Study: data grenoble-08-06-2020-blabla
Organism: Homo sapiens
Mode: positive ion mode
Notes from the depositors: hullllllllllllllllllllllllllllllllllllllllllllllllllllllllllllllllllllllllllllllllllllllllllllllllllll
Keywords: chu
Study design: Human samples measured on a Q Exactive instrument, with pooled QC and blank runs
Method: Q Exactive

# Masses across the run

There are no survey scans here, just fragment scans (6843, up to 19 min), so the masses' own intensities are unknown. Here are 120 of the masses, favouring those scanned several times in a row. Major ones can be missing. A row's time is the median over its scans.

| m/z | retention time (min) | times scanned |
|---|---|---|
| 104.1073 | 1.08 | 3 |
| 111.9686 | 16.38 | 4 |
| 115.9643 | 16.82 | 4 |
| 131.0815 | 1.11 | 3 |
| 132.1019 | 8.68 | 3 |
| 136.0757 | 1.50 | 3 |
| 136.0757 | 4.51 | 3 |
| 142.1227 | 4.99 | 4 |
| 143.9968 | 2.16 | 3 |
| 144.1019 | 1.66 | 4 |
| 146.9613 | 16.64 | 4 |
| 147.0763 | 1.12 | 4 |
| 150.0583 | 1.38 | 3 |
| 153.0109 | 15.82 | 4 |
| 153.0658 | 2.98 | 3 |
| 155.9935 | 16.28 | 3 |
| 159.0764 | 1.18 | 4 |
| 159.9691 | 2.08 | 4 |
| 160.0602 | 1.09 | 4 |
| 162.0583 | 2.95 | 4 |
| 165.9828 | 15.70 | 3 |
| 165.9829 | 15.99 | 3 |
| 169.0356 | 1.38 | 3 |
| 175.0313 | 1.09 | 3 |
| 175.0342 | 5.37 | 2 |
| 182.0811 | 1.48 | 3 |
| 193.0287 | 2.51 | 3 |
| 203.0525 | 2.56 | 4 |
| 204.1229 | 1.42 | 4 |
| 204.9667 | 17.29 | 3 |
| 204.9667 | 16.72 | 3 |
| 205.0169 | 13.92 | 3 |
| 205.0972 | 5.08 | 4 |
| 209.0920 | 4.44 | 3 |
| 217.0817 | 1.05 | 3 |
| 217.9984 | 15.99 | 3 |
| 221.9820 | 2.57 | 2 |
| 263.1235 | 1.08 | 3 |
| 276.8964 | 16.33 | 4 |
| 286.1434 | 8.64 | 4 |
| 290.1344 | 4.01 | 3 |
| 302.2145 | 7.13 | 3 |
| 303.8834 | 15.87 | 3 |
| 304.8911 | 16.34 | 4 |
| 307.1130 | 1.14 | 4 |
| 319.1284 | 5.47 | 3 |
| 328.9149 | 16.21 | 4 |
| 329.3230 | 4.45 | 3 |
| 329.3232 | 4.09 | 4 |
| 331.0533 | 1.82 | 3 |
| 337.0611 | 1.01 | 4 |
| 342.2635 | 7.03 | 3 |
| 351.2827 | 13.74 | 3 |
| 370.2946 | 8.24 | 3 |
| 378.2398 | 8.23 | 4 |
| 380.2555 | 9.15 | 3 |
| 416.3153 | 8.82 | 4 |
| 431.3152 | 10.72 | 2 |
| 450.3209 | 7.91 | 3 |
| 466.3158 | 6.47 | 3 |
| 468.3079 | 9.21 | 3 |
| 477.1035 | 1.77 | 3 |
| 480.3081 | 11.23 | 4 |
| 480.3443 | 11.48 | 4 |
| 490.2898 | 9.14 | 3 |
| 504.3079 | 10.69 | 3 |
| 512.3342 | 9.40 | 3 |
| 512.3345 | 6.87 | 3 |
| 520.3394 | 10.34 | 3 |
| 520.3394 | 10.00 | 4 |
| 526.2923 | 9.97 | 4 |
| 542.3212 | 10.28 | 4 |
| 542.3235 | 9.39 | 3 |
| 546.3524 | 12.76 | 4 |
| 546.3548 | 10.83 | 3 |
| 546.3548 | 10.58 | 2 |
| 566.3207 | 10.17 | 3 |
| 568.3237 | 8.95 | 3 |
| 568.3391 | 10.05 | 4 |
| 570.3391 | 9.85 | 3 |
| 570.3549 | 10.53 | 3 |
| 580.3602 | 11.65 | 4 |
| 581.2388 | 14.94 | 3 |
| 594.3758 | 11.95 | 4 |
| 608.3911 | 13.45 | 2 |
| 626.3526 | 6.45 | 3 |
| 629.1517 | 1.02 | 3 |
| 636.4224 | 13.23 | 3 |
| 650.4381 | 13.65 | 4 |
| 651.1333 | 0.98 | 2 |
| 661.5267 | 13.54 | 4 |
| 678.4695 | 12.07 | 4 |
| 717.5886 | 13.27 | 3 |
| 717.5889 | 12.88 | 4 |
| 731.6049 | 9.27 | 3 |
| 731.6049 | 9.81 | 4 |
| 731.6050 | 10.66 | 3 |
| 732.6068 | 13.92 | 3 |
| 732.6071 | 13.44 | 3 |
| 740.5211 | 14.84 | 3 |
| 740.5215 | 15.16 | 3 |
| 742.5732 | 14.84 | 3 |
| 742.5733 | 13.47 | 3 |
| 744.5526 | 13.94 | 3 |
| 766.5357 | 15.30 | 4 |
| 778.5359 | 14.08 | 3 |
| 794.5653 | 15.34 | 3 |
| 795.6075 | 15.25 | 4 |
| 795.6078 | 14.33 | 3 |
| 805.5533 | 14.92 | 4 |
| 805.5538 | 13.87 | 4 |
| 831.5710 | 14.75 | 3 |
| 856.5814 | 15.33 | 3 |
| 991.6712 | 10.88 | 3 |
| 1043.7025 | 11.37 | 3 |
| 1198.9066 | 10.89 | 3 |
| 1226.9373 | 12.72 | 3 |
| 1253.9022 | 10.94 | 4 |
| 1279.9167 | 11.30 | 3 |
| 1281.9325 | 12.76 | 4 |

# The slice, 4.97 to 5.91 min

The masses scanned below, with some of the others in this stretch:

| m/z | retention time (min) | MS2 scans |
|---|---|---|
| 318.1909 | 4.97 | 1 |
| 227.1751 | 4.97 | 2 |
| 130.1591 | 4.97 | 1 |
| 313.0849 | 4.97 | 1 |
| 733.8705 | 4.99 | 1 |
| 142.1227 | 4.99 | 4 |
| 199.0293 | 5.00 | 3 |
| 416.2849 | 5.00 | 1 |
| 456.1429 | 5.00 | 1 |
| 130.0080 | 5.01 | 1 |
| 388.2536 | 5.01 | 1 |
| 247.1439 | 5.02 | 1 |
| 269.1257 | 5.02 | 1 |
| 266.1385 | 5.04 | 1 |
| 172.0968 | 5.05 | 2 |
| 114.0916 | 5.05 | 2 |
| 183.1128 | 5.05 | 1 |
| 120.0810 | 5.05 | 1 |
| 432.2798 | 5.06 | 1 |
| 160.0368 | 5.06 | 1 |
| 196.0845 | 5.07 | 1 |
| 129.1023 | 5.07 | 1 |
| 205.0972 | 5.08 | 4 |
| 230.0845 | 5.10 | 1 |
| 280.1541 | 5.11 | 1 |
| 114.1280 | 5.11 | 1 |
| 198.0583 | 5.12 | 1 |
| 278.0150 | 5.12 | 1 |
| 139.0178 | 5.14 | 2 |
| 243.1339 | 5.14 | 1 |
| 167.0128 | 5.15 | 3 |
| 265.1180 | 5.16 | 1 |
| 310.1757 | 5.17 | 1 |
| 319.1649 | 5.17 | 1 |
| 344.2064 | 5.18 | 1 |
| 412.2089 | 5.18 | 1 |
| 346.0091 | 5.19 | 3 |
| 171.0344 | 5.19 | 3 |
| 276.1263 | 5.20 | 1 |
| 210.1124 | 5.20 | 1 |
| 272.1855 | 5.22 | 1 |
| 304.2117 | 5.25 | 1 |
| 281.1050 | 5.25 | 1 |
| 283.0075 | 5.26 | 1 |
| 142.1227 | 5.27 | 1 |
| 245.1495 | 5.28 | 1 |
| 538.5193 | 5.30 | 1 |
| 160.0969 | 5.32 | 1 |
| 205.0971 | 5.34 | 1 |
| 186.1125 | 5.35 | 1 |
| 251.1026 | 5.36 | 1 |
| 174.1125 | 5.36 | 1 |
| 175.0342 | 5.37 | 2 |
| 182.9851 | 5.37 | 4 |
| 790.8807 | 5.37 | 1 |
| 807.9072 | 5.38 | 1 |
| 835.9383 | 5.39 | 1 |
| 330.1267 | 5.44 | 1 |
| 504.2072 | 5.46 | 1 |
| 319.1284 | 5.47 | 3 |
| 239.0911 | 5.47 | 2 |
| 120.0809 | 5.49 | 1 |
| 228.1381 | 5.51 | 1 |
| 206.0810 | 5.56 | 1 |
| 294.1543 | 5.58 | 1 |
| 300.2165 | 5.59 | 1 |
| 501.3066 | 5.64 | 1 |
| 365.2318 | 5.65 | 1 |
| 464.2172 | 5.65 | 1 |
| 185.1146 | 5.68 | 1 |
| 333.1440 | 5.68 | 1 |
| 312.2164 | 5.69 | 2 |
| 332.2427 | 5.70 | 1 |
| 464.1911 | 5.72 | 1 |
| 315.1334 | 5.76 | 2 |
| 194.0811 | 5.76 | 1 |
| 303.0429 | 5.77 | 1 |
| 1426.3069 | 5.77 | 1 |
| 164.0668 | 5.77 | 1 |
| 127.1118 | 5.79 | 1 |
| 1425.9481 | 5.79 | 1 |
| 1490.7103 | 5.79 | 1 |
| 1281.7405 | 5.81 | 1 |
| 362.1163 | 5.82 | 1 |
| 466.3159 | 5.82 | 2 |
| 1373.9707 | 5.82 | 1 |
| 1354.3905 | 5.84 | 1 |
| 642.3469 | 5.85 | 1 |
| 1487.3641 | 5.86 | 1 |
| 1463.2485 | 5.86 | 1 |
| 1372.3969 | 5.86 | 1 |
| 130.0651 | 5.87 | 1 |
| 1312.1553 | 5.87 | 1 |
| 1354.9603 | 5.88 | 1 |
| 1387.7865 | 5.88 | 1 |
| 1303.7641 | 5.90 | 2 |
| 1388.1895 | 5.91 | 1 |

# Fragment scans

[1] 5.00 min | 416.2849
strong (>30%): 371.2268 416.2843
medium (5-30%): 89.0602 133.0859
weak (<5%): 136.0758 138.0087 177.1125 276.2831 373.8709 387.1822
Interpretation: Likely formula C18H38O9 ([M+NH4]+, ion C18H42NO9+). (p = 0.80).
Annotated peaks:
m/z 416.2843 C18H42NO9+ (precursor)
m/z 177.1125 C8H17O4+
m/z 133.0859 C6H13O3+
m/z 89.0602 C4H9O2+
Possible structures for C18H38O9 [M+NH4]+ (probability):
3,6,9,12,15,18,21,24-octaoxahexacosan-1-ol, CCOCCOCCOCCOCCOCCOCCOCCOCCO 0.41
not listed 0.59

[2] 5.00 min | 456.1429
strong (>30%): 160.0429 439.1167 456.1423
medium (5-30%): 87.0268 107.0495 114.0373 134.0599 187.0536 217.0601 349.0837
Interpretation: Low-mass fragments fit 134.0599 C8H8NO+, 107.0495 C7H7O+.

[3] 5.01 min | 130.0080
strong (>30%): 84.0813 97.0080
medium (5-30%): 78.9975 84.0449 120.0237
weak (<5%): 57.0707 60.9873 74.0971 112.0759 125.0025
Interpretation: Likely aluminium adduct ion: AlC3H5NO3+. (p = 0.52)

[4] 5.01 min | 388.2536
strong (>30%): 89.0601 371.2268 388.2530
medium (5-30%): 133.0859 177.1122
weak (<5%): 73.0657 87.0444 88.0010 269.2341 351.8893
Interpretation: Composition C16H38NO9+; not identified further. (p = 0.99).
Annotated peaks:
m/z 388.2530 C16H38NO9+ (precursor)
m/z 177.1122 C8H17O4+
m/z 133.0859 C6H13O3+
m/z 89.0601 C4H9O2+

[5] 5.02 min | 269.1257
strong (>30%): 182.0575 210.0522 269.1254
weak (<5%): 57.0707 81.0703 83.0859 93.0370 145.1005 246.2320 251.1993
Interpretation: [M+Na]+ of C14H18N2O2, probably Hypaphorine, C[N+](C)(C)C(Cc1c[nH]c2ccccc12)C(=O)O. (p = 0.80).
Annotated peaks:
m/z 269.1254 C14H18N2NaO2+ (precursor)
m/z 210.0522 C11H9NNaO2+ (loss of C3H9N)
m/z 182.0575 C10H9NNaO+ (loss of C4H9NO)
Possible structures (probability):
Hypaphorine, C[N+](C)(C)C(Cc1c[nH]c2ccccc12)C(=O)O as [M+Na]+ 0.80
3-(1H-indol-3-yl)-2-(propylamino)propanoic acid, CCCNC(Cc1c[nH]c2ccccc12)C(=O)O as [M+Na]+ 0.07
not listed 0.13

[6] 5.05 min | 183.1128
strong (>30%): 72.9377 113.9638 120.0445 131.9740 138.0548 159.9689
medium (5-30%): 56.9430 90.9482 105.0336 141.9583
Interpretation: Ion formula probably C9H15N2O2+. This ion alone may not settle the call. Some main peaks are unassigned, so the spectrum may be mixed.

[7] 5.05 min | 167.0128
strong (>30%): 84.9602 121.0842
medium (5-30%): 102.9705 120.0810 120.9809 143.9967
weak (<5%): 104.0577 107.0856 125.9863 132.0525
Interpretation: Likely inorganic or metal-containing ion. A better scan would help confirm this. (p = 0.78)

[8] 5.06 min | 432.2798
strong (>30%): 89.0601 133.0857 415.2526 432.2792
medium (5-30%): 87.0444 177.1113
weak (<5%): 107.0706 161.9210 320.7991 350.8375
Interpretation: [M+NH4]+ of C18H38O10, probably Nonaethylene glycol, OCCOCCOCCOCCOCCOCCOCCOCCOCCO. (p = 0.86). Class: Organooxygen compounds.
Annotated peaks:
m/z 432.2792 C18H42NO10+ (precursor)
m/z 133.0857 C6H13O3+
m/z 89.0601 C4H9O2+
m/z 87.0444 C4H7O2+
Possible structures for C18H38O10 [M+NH4]+ (probability):
Nonaethylene glycol, OCCOCCOCCOCCOCCOCCOCCOCCOCCO 0.86
not listed 0.14

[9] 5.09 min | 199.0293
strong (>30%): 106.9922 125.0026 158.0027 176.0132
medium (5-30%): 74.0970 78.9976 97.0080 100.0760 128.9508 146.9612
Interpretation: Unassigned.

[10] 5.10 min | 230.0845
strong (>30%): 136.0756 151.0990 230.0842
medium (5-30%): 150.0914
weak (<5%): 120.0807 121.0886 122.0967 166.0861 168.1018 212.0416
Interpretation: [M+H]+ of C10H15NO3S; best candidate, uncertain: 4-methoxy-3,5-dimethyl-2-(methylsulfonylmethyl)pyridine, COc1c(C)cnc(CS(C)(=O)=O)c1C. (p = 0.68).
Annotated peaks:
m/z 230.0842 C10H16NO3S+ (precursor)
m/z 168.1018 C9H14NO2+ (loss of CH2OS)
m/z 166.0861 C9H12NO2+ (loss of CH4OS)
m/z 151.0990 C9H13NO+•
m/z 150.0914 C9H12NO+ (loss of CH4O2S)
m/z 136.0756 C8H10NO+ (loss of C2H6O2S)
Possible structures for C10H15NO3S [M+H]+ (probability):
4-methoxy-3,5-dimethyl-2-(methylsulfonylmethyl)pyridine, COc1c(C)cnc(CS(C)(=O)=O)c1C 0.68
not listed 0.32

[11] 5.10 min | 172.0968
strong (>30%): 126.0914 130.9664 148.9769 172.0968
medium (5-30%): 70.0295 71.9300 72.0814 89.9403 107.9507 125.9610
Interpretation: Composition C8H14NO3+; not identified further. Some main peaks are unassigned, so the spectrum may be mixed.

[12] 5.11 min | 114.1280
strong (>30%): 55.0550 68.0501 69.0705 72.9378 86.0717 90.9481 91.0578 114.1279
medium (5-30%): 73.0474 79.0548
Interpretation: Ion formula probably C7H16N+.

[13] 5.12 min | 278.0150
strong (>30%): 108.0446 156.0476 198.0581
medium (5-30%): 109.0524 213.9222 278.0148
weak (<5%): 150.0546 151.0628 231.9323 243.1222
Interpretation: [M+H]+ of C9H11NO5S2; best candidate, uncertain: 3-(methylthio)acetaminophen sulfate, CSc1cc(NC(C)=O)ccc1OS(=O)(=O)O. (p = 0.58).
Annotated peaks:
m/z 278.0148 C9H12NO5S2+ (precursor)
m/z 198.0581 C9H12NO2S+ (loss of SO3)
m/z 156.0476 C7H10NOS+
m/z 109.0524 C6H7NO+•
m/z 108.0446 C6H6NO+
Possible structures for C9H11NO5S2 [M+H]+ (probability):
3-(methylthio)acetaminophen sulfate, CSc1cc(NC(C)=O)ccc1OS(=O)(=O)O 0.58
not listed 0.42

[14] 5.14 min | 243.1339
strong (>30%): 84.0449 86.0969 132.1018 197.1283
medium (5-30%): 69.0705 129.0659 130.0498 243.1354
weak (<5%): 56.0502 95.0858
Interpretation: Likely formula C11H18N2O4 ([M+H]+, ion C11H19N2O4+). (p = 0.82).
Annotated peaks:
m/z 243.1354 C11H19N2O4+ (precursor)
m/z 197.1283 C10H17N2O2+ (loss of CH2O2)
m/z 132.1018 C6H14NO2+
m/z 130.0498 C5H8NO3+
m/z 129.0659 C5H9N2O2+
m/z 95.0858 C7H11+
m/z 86.0969 C5H12N+
m/z 84.0449 C4H6NO+
m/z 69.0705 C5H9+
Possible structures for C11H18N2O4 [M+H]+ (probability):
3-(5-butan-2-yl-3,6-dioxopiperazin-2-yl)propanoic acid, CCC(C)C1NC(=O)C(CCC(=O)O)NC1=O 0.07
PyroglutamylIsoleucine, CCC(C)C(NC(=O)C1CCC(=O)N1)C(=O)O 0.06
Pyroglutamylleucine, CC(C)CC(NC(=O)C1CCC(=O)N1)C(=O)O 0.05
not listed 0.82

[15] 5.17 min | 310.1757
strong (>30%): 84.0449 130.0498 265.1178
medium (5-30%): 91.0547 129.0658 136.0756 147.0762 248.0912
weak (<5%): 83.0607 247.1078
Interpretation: Likely formula C15H20N2O4 ([M+NH4]+, ion C15H24N3O4+). (p = 0.81).
Annotated peaks:
m/z 247.1078 C13H15N2O3+
m/z 147.0762 C5H11N2O3+
m/z 136.0756 C8H10NO+
m/z 130.0498 C5H8NO3+
m/z 129.0658 C5H9N2O2+
m/z 91.0547 C7H7+
m/z 84.0449 C4H6NO+
m/z 83.0607 C4H7N2+
Possible structures for C15H20N2O4 [M+NH4]+ (probability):
Phenyl-butyryl-glutamine, NC(=O)CCC(NC(=O)CCCc1ccccc1)C(=O)O 0.14
not listed 0.86

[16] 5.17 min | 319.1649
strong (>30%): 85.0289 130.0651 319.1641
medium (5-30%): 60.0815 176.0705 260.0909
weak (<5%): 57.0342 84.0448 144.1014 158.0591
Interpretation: Ranked ion formulas (unconfirmed): C17H23N2O4+, score 0.59. If right, neutral C17H22N2O4, [M+H]+. If C17H23N2O4+: peaks explained: 176.0705 C10H10NO2+, 144.1014 C7H14NO2+, 130.0651 C9H8N+, 85.0289 C4H5O2+, 60.0815 C3H10N+.

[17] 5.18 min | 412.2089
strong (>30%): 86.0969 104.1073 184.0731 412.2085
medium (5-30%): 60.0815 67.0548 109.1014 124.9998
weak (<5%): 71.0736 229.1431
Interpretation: Tentatively the lipid LPC 9:1;O (C17H34NO8P, [M+H]+). (p = 0.76).
Annotated peaks:
m/z 412.2085 C17H35NO8P+ (precursor)
m/z 229.1431 C12H21O4+
m/z 184.0731 C5H15NO4P+
m/z 124.9998 C2H6O4P+
m/z 109.1014 C8H13+
m/z 104.1073 C5H14NO+
m/z 86.0969 C5H12N+
m/z 67.0548 C5H7+
m/z 60.0815 C3H10N+

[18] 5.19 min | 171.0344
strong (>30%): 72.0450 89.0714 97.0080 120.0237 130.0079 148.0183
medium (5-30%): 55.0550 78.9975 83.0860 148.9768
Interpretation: No annotation.

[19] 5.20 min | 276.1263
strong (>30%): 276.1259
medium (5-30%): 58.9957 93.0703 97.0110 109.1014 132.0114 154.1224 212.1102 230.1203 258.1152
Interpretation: [M+H]+ of C12H21NO4S; best candidate, uncertain: 2-(7-carboxyheptyl)-1,3-thiazolidine-4-carboxylic acid, O=C(O)CCCCCCCC1NC(C(=O)O)CS1. (p = 0.68). Class: Carboxylic acids and derivatives.
Annotated peaks:
m/z 276.1259 C12H22NO4S+ (precursor)
m/z 212.1102 C11H18NOS+ (loss of CH2O2 + H2O)
m/z 154.1224 C9H16NO+
m/z 132.0114 C4H6NO2S+
m/z 109.1014 C8H13+
m/z 97.0110 C5H5S+
m/z 93.0703 C7H9+
m/z 58.9957 C2H3S+
Possible structures for C12H21NO4S [M+H]+ (probability):
2-(7-carboxyheptyl)-1,3-thiazolidine-4-carboxylic acid, O=C(O)CCCCCCCC1NC(C(=O)O)CS1 0.68
not listed 0.32

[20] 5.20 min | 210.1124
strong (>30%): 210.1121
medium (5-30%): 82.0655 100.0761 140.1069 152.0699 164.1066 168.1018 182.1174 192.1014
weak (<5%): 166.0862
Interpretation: Composition C11H16NO3+; not identified further. (p = 0.99).
Annotated peaks:
m/z 210.1121 C11H16NO3+ (precursor)
m/z 182.1174 C10H16NO2+ (loss of CO)
m/z 168.1018 C9H14NO2+ (loss of C2H2O)
m/z 166.0862 C9H12NO2+ (loss of C2H4O)
m/z 164.1066 C10H14NO+ (loss of CH2O2)
m/z 140.1069 C8H14NO+ (loss of C3H2O2)
m/z 100.0761 C5H10NO+
m/z 82.0655 C5H8N+

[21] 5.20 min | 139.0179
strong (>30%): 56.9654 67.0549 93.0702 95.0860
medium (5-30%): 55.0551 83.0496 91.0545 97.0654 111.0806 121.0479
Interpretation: Unknown.

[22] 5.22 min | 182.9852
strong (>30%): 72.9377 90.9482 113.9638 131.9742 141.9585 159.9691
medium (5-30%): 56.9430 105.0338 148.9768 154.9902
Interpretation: Likely inorganic or metal-containing ion. A better scan would help confirm this. (p = 0.78)

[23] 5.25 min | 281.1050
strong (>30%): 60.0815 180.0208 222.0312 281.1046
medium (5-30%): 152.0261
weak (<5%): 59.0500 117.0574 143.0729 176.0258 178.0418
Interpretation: Likely formula C14H18ClN2O2 ([M]+, ion C14H18ClN2O2+). (p = 0.83).
Annotated peaks:
m/z 281.1046 C14H18ClN2O2+ (precursor)
m/z 222.0312 C11H9ClNO2+ (loss of C3H9N)
m/z 180.0208 C9H7ClNO+
m/z 152.0261 C8H7ClN+
m/z 60.0815 C3H10N+
m/z 59.0500 C3H7O+
Possible structures for C14H18ClN2O2 [M]+ (probability):
C[N+](C)(C)C(Cc1c[nH]c2ccc(Cl)cc12)C(=O)O (in silico) 0.07
C[N+](C)(C)C(Cc1c[nH]c2c(Cl)cccc12)C(=O)O (in silico) 0.05
not listed 0.88

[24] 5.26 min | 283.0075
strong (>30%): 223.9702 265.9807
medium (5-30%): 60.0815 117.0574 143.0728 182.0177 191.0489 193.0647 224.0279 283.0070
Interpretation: Composition C11H12BrN2O2+; not identified further.

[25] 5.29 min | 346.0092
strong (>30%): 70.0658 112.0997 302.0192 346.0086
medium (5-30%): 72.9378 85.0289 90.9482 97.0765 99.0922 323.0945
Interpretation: Likely iron adduct ion: FeC10H14N2O8+. (p = 0.67)

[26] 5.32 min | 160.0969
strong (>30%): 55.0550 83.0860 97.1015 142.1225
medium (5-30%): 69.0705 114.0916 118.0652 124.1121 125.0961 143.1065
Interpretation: Likely formula C7H13NO3 ([M+H]+, ion C7H14NO3+). Some main peaks are unassigned, so the spectrum may be mixed.

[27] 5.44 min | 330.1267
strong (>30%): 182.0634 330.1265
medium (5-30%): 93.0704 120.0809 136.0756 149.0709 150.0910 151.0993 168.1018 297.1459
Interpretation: Neutral formula C17H19N3O2S ([M+H]+); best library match Ufiprazole, SMILES COc1ccc2[nH]c(SCc3ncc(C)c(OC)c3C)nc2c1.
Annotated peaks:
m/z 330.1265 C17H20N3O2S+ (precursor)
m/z 182.0634 C9H12NOS+
m/z 168.1018 C9H14NO2+
m/z 151.0993 C9H13NO+•
m/z 150.0910 C9H12NO+
m/z 149.0709 C8H9N2O+
m/z 136.0756 C8H10NO+
m/z 120.0809 C8H10N+
m/z 93.0704 C7H9+

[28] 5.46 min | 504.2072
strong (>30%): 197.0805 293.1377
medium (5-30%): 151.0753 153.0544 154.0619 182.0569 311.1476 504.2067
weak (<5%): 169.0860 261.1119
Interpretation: Likely formula C22H30O12 ([M+NH4]+, ion C22H34NO12+). (p = 0.95).
Annotated peaks:
m/z 504.2067 C22H34NO12+ (precursor)
m/z 197.0805 C10H13O4+
m/z 153.0544 C8H9O3+
m/z 151.0753 C9H11O2+

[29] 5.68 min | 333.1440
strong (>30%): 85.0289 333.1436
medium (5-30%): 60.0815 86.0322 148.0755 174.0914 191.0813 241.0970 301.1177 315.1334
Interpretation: Composition C17H21N2O5+; not identified further. This ion alone may not settle the call. (p = 0.90).
Annotated peaks:
m/z 333.1436 C17H21N2O5+ (precursor)
m/z 241.0970 C14H13N2O2+ (loss of C3H8O3)
m/z 191.0813 C10H11N2O2+
m/z 174.0914 C11H12NO+
m/z 148.0755 C9H10NO+
m/z 85.0289 C4H5O2+
m/z 60.0815 C3H10N+

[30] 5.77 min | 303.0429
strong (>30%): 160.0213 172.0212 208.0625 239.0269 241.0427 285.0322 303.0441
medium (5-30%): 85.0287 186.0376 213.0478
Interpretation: Likely formula C14H10N2O4S ([M+H]+, ion C14H11N2O4S+). (p = 0.97).
Annotated peaks:
m/z 303.0441 C14H11N2O4S+ (precursor)
m/z 241.0427 C13H9N2OS+ (loss of CH2O3)
m/z 213.0478 C12H9N2S+ (loss of C2H2O4)
m/z 186.0376 C11H8NS+
m/z 172.0212 C10H6NS+
m/z 160.0213 C9H6NS+
m/z 85.0287 C4H5O2+

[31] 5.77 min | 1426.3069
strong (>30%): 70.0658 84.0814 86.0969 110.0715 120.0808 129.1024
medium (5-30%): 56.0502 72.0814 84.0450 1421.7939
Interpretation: Low-mass fragments fit 129.1024 C6H13N2O+, 120.0808 C8H10N+, 110.0715 C5H8N3+, 86.0969 C5H12N+, 84.0814 C5H10N+, 84.0450 C4H6NO+, 72.0814 C4H10N+, 70.0658 C4H8N+.

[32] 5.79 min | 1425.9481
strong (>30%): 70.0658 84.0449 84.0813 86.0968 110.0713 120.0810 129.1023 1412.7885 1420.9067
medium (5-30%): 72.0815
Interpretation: Low-mass fragments fit 129.1023 C6H13N2O+, 120.0810 C8H10N+, 110.0713 C5H8N3+, 86.0968 C5H12N+, 84.0813 C5H10N+, 84.0449 C4H6NO+, 70.0658 C4H8N+.

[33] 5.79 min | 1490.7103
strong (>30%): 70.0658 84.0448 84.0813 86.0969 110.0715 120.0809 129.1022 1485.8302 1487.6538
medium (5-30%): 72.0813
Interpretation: Low-mass fragments fit 129.1022 C6H13N2O+, 120.0809 C8H10N+, 110.0715 C5H8N3+, 86.0969 C5H12N+, 84.0813 C5H10N+, 84.0448 C4H6NO+, 72.0813 C4H10N+, 70.0658 C4H8N+.

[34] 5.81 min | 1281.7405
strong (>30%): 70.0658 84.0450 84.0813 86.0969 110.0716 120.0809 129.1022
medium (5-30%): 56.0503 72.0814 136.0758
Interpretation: Low-mass fragments fit 136.0758 C8H10NO+, 129.1022 C6H13N2O+, 120.0809 C8H10N+, 110.0716 C5H8N3+, 86.0969 C5H12N+, 84.0813 C5H10N+, 84.0450 C4H6NO+, 72.0814 C4H10N+, 70.0658 C4H8N+.

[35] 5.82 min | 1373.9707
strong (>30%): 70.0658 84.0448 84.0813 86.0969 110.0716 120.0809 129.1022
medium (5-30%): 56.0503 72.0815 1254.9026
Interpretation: Low-mass fragments fit 129.1022 C6H13N2O+, 120.0809 C8H10N+, 110.0716 C5H8N3+, 86.0969 C5H12N+, 84.0813 C5H10N+, 84.0448 C4H6NO+, 72.0815 C4H10N+, 70.0658 C4H8N+.

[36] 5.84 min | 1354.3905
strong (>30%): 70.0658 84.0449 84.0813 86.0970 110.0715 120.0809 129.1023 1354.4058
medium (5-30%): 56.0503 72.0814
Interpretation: Low-mass fragments fit 129.1023 C6H13N2O+, 120.0809 C8H10N+, 110.0715 C5H8N3+, 86.0970 C5H12N+, 84.0813 C5H10N+, 84.0449 C4H6NO+, 72.0814 C4H10N+, 70.0658 C4H8N+.

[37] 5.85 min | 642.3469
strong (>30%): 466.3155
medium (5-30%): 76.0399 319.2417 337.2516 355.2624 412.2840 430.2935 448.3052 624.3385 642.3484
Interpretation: Likely formula C32H51NO12 ([M+H]+, ion C32H52NO12+). (p = 0.97).
Annotated peaks:
m/z 642.3484 C32H52NO12+ (precursor)
m/z 624.3385 C32H50NO11+ (loss of H2O)
m/z 412.2840 C23H40O6+•
m/z 76.0399 C2H6NO2+
Possible structures for C32H51NO12 [M+H]+ (probability):
CC(CCC(=O)NCC(=O)O)C1CCC2C3C(O)CC4CC(OC5OC(C(=O)O)C(O)C(O)C5O)CCC4(C)C3CC(O)C12C 0.07
CC(CCC(=O)NCC(=O)O)C1CCC2C3CCC4CC(OC5OC(C(=O)O)C(O)C(O)C5O)CC(O)C4(C)C3CC(O)C12C 0.06
CC(CCC(=O)NCC(=O)O)C1CCC2C3C(OC4OC(C(=O)O)C(O)C(O)C4O)C(O)C4CC(O)CCC4(C)C3CCC12C (in silico) 0.04
CC(CCC(=O)NCC(=O)O)C1CCC2C3C(O)C(OC4OC(C(=O)O)C(O)C(O)C4O)C4CC(O)CCC4(C)C3CCC12C (in silico) 0.04
not listed 0.79

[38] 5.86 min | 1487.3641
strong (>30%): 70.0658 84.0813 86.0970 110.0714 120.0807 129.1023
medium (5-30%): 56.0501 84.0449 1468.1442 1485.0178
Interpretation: Low-mass fragments fit 129.1023 C6H13N2O+, 120.0807 C8H10N+, 110.0714 C5H8N3+, 86.0970 C5H12N+, 84.0813 C5H10N+, 84.0449 C4H6NO+, 70.0658 C4H8N+.

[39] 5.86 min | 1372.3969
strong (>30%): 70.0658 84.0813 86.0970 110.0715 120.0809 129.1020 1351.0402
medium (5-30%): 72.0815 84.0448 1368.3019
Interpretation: Low-mass fragments fit 120.0809 C8H10N+, 110.0715 C5H8N3+, 86.0970 C5H12N+, 84.0813 C5H10N+, 84.0448 C4H6NO+, 72.0815 C4H10N+, 70.0658 C4H8N+.

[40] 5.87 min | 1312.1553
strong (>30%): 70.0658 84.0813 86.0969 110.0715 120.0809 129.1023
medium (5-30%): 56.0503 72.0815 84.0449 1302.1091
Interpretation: Low-mass fragments fit 129.1023 C6H13N2O+, 120.0809 C8H10N+, 110.0715 C5H8N3+, 86.0969 C5H12N+, 84.0813 C5H10N+, 84.0449 C4H6NO+, 72.0815 C4H10N+, 70.0658 C4H8N+.

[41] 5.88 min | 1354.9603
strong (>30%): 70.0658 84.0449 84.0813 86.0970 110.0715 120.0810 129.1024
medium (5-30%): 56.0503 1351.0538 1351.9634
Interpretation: Low-mass fragments fit 129.1024 C6H13N2O+, 120.0810 C8H10N+, 110.0715 C5H8N3+, 86.0970 C5H12N+, 84.0813 C5H10N+, 84.0449 C4H6NO+, 70.0658 C4H8N+.

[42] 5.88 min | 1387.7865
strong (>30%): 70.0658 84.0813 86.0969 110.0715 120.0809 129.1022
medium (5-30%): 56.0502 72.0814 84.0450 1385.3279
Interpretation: Low-mass fragments fit 129.1022 C6H13N2O+, 120.0809 C8H10N+, 110.0715 C5H8N3+, 86.0969 C5H12N+, 84.0813 C5H10N+, 84.0450 C4H6NO+, 72.0814 C4H10N+, 70.0658 C4H8N+.

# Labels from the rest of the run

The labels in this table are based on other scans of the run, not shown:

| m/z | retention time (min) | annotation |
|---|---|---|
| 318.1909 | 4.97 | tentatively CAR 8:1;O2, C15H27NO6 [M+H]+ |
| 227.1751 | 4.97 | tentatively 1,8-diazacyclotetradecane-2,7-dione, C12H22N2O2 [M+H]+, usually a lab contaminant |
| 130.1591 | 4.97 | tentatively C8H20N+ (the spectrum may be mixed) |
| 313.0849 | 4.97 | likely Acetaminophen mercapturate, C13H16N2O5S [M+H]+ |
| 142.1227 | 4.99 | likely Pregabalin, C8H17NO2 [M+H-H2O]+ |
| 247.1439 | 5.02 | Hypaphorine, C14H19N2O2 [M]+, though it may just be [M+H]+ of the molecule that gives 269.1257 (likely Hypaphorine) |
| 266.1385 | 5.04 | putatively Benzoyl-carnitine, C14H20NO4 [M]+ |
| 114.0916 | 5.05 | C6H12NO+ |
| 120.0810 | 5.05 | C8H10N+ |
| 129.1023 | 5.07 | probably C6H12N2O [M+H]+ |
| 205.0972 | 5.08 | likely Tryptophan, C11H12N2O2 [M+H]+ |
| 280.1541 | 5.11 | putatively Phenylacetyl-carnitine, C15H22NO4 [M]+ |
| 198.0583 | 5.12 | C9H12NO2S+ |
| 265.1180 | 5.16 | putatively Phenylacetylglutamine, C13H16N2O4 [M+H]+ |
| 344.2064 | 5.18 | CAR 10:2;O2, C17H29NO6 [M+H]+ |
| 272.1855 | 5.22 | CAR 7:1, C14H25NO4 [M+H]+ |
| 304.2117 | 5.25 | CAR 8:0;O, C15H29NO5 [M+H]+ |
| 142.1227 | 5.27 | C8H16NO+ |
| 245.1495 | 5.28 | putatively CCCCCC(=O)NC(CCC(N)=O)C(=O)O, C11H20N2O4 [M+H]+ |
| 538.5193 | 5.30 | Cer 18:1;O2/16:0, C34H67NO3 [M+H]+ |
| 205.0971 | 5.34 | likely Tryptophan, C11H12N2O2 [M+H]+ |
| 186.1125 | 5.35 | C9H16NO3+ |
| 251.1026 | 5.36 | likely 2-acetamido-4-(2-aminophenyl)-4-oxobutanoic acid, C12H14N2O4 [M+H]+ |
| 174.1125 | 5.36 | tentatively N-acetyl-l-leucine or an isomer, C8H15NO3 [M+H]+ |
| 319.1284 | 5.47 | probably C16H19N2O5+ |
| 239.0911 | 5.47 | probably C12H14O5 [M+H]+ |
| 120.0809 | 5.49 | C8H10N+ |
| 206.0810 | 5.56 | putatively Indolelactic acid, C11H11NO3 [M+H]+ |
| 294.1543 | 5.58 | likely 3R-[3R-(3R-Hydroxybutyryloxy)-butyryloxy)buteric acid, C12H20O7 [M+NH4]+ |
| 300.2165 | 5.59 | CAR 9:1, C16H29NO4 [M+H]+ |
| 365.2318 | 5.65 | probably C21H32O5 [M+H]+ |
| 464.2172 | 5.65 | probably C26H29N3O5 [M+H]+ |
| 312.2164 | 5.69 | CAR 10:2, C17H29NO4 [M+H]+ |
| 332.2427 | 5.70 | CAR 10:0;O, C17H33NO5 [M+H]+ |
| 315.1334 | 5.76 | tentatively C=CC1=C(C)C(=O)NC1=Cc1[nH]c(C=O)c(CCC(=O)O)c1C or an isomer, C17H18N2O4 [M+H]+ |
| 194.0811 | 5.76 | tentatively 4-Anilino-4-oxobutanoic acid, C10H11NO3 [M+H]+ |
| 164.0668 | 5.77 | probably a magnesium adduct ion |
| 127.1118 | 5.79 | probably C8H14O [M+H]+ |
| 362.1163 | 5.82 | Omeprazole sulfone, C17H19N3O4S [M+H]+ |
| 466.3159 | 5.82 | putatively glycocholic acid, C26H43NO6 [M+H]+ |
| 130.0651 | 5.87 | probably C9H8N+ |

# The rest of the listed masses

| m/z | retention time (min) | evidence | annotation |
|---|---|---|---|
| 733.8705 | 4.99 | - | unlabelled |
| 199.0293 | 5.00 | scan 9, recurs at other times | unlabelled (perhaps background, or a peak's tail) |
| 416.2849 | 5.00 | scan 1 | probably C18H38O9 [M+NH4]+ |
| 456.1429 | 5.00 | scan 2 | unlabelled |
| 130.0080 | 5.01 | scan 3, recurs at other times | probably an aluminium adduct ion (perhaps background, or a peak's tail) |
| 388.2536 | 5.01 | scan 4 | C16H38NO9+, in a PEG-type series, so probably a contaminant |
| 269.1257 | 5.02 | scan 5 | likely Hypaphorine, C14H18N2O2 [M+Na]+ |
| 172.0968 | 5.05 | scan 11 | probably C8H14NO3+ (the spectrum may be mixed) |
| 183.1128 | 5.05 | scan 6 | tentatively C9H15N2O2+ (the spectrum may be mixed) |
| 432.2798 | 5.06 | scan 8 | likely Nonaethylene glycol, C18H38O10 [M+NH4]+, usually a lab contaminant |
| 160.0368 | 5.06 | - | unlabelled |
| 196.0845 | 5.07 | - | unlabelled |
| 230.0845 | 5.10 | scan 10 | tentatively 4-methoxy-3,5-dimethyl-2-(methylsulfonylmethyl)pyridine, C10H15NO3S [M+H]+ |
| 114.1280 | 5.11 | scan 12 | tentatively C7H16N+ |
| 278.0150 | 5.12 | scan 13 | tentatively 3-(methylthio)acetaminophen sulfate, C9H11NO5S2 [M+H]+ |
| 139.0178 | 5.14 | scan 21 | unlabelled |
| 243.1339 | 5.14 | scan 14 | probably C11H18N2O4 [M+H]+ |
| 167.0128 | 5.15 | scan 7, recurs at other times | probably an inorganic or metal-containing ion (perhaps background, or a peak's tail) |
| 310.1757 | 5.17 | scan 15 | probably C15H20N2O4 [M+NH4]+ |
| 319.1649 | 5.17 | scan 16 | unlabelled |
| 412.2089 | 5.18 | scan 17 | tentatively LPC 9:1;O, C17H34NO8P [M+H]+ |
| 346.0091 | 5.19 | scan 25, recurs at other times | probably an iron adduct ion (perhaps background, or a peak's tail) |
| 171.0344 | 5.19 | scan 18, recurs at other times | unlabelled (perhaps background, or a peak's tail) |
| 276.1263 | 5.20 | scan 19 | tentatively 2-(7-carboxyheptyl)-1,3-thiazolidine-4-carboxylic acid, C12H21NO4S [M+H]+ |
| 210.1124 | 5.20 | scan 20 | C11H16NO3+ |
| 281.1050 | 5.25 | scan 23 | probably C14H18ClN2O2 [M]+ |
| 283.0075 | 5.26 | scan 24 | probably C11H12BrN2O2+ |
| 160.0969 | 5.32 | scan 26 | probably C7H13NO3 [M+H]+ (the spectrum may be mixed) |
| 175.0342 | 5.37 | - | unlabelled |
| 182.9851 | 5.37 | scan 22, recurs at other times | probably an inorganic or metal-containing ion (perhaps background, or a peak's tail) |
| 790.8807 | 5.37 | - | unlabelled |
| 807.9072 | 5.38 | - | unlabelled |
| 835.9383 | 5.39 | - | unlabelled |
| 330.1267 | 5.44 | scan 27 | putatively Ufiprazole, C17H19N3O2S [M+H]+ |
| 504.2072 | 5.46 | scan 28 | probably C22H30O12 [M+NH4]+ |
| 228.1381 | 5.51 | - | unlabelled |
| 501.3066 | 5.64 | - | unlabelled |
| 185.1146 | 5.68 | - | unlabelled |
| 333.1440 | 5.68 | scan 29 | probably C17H21N2O5+ |
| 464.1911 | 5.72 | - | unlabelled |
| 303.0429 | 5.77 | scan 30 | probably C14H10N2O4S [M+H]+ |
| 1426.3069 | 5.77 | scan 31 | unlabelled |
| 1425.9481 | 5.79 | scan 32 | unlabelled |
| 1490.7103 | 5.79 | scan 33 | unlabelled |
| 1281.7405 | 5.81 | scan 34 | unlabelled |
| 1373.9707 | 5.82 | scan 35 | unlabelled |
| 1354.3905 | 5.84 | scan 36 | unlabelled |
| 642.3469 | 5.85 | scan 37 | probably C32H51NO12 [M+H]+ |
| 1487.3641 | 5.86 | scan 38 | unlabelled |
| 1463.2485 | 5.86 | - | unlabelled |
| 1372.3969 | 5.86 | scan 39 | unlabelled |
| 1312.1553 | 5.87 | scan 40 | unlabelled |
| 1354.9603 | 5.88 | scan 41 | unlabelled |
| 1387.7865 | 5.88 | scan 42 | unlabelled |
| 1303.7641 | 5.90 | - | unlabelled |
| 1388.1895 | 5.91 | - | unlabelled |